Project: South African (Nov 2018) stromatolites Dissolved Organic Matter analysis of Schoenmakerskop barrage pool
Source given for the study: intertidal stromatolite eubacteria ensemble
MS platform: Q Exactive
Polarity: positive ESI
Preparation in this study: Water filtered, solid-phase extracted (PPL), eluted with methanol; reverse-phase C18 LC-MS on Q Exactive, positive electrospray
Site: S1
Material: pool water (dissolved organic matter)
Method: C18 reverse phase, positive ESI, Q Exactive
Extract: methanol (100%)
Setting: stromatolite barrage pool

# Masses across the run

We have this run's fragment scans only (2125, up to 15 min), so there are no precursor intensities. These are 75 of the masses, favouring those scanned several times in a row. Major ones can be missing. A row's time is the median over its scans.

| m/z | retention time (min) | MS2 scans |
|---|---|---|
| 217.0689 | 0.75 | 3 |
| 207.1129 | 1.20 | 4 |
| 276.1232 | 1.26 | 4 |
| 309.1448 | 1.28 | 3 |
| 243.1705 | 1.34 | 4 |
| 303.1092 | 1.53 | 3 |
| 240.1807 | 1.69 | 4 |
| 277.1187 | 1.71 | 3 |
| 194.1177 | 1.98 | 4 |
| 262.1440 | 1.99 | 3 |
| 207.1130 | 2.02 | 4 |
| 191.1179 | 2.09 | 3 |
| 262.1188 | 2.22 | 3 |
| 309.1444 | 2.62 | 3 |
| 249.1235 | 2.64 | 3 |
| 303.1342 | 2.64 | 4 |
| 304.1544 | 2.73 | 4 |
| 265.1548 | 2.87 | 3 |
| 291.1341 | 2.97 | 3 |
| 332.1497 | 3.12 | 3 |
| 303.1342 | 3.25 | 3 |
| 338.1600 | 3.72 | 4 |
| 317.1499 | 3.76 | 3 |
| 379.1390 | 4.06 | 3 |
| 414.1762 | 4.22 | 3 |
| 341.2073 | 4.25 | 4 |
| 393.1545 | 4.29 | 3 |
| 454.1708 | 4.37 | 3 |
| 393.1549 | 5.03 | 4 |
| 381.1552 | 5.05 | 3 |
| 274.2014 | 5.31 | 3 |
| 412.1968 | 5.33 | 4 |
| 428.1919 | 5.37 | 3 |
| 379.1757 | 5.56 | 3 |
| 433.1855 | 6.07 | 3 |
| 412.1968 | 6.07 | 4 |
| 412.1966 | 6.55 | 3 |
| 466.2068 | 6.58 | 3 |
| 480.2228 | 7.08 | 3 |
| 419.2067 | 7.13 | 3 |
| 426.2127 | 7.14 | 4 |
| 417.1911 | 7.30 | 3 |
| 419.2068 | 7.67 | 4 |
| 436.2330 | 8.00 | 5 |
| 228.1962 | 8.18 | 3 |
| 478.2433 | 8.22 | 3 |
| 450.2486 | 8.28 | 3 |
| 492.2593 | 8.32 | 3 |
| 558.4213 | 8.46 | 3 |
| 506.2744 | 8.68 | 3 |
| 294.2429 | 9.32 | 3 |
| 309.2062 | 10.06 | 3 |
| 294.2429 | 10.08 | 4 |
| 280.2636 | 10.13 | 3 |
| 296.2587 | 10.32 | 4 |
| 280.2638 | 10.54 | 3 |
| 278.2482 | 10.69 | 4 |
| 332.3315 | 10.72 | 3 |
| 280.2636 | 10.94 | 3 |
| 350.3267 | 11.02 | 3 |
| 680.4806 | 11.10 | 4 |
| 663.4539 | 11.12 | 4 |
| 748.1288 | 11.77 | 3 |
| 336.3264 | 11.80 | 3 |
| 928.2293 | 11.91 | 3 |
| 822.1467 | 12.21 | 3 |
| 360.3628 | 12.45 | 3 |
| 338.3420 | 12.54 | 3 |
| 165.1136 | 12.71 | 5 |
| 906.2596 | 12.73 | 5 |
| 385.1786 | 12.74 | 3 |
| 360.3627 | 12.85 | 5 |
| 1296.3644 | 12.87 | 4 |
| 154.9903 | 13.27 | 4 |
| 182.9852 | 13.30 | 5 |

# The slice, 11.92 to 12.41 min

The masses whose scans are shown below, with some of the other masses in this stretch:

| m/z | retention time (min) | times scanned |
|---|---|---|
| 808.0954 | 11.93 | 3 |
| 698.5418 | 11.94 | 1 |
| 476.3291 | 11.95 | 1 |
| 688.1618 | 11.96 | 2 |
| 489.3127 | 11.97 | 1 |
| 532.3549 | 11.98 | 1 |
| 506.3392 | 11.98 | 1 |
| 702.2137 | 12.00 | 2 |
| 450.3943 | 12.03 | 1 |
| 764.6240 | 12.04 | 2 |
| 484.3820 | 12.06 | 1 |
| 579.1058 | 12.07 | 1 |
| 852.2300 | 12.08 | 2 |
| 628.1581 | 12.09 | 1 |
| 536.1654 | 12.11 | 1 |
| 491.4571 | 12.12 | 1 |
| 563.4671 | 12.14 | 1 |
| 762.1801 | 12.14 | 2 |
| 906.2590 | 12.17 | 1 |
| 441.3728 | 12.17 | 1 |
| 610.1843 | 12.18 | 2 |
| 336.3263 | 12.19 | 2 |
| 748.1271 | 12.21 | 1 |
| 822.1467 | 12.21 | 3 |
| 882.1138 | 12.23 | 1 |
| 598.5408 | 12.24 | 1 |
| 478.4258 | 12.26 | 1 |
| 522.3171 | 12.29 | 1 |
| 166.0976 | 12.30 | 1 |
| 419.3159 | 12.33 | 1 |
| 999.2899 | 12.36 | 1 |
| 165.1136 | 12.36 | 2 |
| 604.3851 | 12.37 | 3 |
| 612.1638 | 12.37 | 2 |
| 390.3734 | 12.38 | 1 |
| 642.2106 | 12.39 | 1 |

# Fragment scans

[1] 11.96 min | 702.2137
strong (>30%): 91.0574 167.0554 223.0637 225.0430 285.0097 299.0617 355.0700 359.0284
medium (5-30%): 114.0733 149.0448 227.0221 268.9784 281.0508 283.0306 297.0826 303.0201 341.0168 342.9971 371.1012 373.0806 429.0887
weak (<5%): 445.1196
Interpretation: Reads as siloxane background ion. Confidence 0.95.

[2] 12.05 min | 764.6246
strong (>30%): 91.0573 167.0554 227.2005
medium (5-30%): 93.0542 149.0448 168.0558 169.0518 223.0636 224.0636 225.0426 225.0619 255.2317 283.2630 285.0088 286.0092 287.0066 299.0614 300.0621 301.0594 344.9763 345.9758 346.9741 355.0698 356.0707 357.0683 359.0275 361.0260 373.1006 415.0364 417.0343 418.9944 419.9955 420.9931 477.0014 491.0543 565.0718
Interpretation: By mass alone: 149.0448 C5H9O5+, 93.0542 C3H9O3+.

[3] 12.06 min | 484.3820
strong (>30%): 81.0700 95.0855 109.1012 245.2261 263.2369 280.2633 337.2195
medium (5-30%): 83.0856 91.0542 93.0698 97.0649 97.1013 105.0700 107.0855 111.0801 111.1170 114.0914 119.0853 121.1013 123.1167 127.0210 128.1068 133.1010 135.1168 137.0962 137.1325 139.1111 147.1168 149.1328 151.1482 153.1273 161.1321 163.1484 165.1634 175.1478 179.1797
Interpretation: Candidate ion formulas, none certain: C28H54NO3S+, score 0.71. If right, neutral C28H53NO3S, [M+H]+. Under C28H54NO3S+: assigned product ions: 280.2633 C18H34NO+, 263.2369 C18H31O+, 245.2261 C18H29+, 179.1797 C13H23+, 175.1478 C13H19+, 165.1634 C12H21+, 163.1484 C12H19+, 161.1321 C12H17+, 153.1273 C10H17O+, 151.1482 C11H19+, 149.1328 C11H17+, 147.1168 C11H15+, 139.1111 C9H15O+, 137.1325 C10H17+, 137.0962 C9H13O+, 135.1168 C10H15+, 133.1010 C10H13+, 128.1068 C7H14NO+, 127.0210 C6H7OS+, 123.1167 C9H15+, 121.1013 C9H13+, 119.0853 C9H11+, 114.0914 C6H12NO+, 111.1170 C8H15+, 111.0801 C7H11O+, 109.1012 C8H13+, 107.0855 C8H11+, 105.0700 C8H9+, 97.1013 C7H13+, 97.0649 C6H9O+, 95.0855 C7H11+, 93.0698 C7H9+, 91.0542 C7H7+, 83.0856 C6H11+, 81.0700 C6H9+.

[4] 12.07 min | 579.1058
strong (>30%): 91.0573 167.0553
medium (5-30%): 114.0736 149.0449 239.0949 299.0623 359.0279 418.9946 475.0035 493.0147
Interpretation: Reads as siloxane background ion. Confidence 0.95.

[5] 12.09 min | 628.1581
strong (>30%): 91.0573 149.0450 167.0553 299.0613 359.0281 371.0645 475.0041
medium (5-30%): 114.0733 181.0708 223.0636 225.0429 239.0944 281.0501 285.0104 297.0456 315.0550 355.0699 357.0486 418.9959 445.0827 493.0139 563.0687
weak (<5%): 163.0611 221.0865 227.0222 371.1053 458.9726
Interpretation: Reads as siloxane background ion. Confidence 0.95.

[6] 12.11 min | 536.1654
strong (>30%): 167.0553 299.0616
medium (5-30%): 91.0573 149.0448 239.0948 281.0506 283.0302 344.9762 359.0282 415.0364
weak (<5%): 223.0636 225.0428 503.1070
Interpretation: Reads as siloxane background ion. Confidence 0.95.

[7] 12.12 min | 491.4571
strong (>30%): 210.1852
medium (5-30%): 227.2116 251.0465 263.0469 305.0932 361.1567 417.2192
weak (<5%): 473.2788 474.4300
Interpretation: Candidate ion formulas, none certain: C31H59N2O2+, score 0.73. Under C31H59N2O2+: fragments: 474.4300 C31H56NO2+, 227.2116 C13H27N2O+, 210.1852 C13H24NO+.

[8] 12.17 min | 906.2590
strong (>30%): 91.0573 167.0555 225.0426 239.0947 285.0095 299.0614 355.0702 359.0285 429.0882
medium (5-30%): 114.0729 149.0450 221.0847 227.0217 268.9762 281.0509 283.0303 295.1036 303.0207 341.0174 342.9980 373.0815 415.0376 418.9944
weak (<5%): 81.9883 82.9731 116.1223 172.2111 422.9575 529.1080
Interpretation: Reads as siloxane background ion. Confidence 0.95.

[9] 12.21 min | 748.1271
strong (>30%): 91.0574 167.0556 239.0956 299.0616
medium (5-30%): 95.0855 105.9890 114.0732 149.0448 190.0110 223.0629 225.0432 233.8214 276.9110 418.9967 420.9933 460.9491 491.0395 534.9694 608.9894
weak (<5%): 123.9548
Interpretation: Reads as siloxane background ion. Confidence 0.95.

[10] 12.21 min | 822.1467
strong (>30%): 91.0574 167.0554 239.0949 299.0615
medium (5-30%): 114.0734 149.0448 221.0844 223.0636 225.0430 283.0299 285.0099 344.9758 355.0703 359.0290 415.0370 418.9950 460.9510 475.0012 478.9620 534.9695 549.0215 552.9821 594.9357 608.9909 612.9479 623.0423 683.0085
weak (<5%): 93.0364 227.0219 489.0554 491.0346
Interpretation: Reads as siloxane background ion. This scan alone may not settle the call. Confidence 0.93.

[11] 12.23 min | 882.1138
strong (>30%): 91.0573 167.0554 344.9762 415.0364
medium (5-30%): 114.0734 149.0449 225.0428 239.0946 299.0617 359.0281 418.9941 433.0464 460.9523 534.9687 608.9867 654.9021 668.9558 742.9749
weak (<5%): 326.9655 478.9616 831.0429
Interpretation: Reads as siloxane background ion. This scan alone may not settle the call. Confidence 0.93.

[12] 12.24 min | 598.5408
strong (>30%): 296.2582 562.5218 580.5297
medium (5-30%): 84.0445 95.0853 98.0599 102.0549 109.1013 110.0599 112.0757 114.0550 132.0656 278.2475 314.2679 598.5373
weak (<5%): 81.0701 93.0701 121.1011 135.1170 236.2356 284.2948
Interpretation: A weak lead: Cer 36:1;O4, C36H71NO5, [M+H]+. Confidence 0.83.
Assigned peaks: 81.0701 C6H9+; 84.0445 C4H6NO+; 93.0701 C7H9+; 95.0853 C7H11+; 98.0599 C5H8NO+; 102.0549 C4H8NO2+; 109.1013 C8H13+; 110.0599 C6H8NO+; 112.0757 C6H10NO+; 114.0550 C5H8NO2+; 121.1011 C9H13+; 132.0656 C5H10NO3+; 135.1170 C10H15+; 278.2475 C18H32NO+; 284.2948 C18H38NO+; 296.2582 C18H34NO2+; 314.2679 C18H36NO3+; 580.5297 C36H70NO4+ (H2O lost); 598.5373 C36H72NO5+ (precursor)

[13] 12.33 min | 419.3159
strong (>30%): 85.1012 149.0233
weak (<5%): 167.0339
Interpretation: Tentatively Diisononyl phthalate, CC(C)CCCCCCOC(=O)c1ccccc1C(=O)OCCCCCCC(C)C or a related isomer (C26H42O4, [M+H]+). Confidence 0.52.
Assigned peaks: 85.1012 C6H13+; 149.0233 C8H5O3+; 167.0339 C8H7O4+

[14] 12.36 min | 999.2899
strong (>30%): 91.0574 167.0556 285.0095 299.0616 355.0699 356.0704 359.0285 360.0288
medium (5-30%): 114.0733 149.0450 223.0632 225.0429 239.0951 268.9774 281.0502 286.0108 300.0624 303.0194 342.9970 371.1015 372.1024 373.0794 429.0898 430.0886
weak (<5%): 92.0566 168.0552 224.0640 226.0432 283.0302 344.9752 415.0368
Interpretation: Reads as siloxane background ion. Confidence 0.95.

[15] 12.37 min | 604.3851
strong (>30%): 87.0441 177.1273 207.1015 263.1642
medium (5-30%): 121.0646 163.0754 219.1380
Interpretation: [M+NH4]+ of C34H50O8, probably Cc1cc(CCC(=O)OCCOCCOCCOC(=O)CCc2cc(C)c(O)c(C(C)(C)C)c2)cc(C(C)(C)C)c1O. Confidence 0.85.
Possible structures for C34H50O8 [M+NH4]+ (probability): Cc1cc(CCC(=O)OCCOCCOCCOC(=O)CCc2cc(C)c(O)c(C(C)(C)C)c2)cc(C(C)(C)C)c1O 0.85; other 0.15
Assigned peaks: 87.0441 C4H7O2+; 121.0646 C8H9O+; 163.0754 C10H11O2+; 177.1273 C12H17O+ (*Cc1cc(C)c(O)c(C(C)(C)C)c1); 207.1015 C12H15O3+; 219.1380 C14H19O2+ (*C(=O)CCc1cc(C)c(O)c(C(C)(C)C)c1); 263.1642 C16H23O3+ (*CCOC(=O)CCc1cc(C)c(O)c(C(C)(C)C)c1)

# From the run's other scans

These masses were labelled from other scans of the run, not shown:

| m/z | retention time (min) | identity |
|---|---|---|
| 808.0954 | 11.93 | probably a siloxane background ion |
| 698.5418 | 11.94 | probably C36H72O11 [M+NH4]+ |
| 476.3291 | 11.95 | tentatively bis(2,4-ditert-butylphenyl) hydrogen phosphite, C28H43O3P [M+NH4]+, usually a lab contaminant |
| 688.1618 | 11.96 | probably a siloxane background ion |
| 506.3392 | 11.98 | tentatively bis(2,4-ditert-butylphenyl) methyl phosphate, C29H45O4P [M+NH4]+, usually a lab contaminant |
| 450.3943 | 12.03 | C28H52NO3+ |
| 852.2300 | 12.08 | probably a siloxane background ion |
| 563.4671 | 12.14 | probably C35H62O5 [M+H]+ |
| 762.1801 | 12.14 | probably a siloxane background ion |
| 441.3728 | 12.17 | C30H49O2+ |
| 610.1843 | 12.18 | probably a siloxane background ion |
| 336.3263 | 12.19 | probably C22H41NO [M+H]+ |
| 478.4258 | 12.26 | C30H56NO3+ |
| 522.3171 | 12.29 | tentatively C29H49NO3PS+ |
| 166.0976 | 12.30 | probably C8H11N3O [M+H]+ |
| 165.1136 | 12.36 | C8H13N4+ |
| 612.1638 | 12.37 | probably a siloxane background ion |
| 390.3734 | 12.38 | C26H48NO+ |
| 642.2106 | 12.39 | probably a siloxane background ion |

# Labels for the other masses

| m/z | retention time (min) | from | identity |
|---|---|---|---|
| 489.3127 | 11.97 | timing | probably [M+H]+ of the molecule that gives 506.3392 (tentatively bis(2,4-ditert-butylphenyl) methyl phosphate), usually a lab contaminant |
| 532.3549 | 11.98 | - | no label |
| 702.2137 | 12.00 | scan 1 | probably a siloxane background ion |
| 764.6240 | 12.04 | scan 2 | no label |
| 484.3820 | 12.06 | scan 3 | no label |
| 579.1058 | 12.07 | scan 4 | probably a siloxane background ion |
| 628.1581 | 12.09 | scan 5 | probably a siloxane background ion |
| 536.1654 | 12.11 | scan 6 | probably a siloxane background ion |
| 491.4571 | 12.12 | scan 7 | no label |
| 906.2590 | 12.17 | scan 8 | probably a siloxane background ion |
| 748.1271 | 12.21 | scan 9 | probably a siloxane background ion |
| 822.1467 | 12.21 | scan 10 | probably a siloxane background ion |
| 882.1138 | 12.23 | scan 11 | probably a siloxane background ion |
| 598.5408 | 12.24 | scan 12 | tentatively Cer 36:1;O4, C36H71NO5 [M+H]+ |
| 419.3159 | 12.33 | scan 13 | tentatively Diisononyl phthalate or an isomer, C26H42O4 [M+H]+, usually a lab contaminant |
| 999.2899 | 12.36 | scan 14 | probably a siloxane background ion |
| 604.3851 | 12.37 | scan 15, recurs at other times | likely Cc1cc(CCC(=O)OCCOCCOCCOC(=O)CCc2cc(C)c(O)c(C(C)(C)C)c2)cc(C(C)(C)C)c1O, C34H50O8 [M+NH4]+, usually a lab contaminant (perhaps background, or a peak's tail) |

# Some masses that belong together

- At 11.98 min, 2 masses probably come from one molecule, tentatively bis(2,4-ditert-butylphenyl) methyl phosphate (C29H45O4P), usually a lab contaminant: 506.3392 [M+NH4]+ and 489.3127 [M+H]+.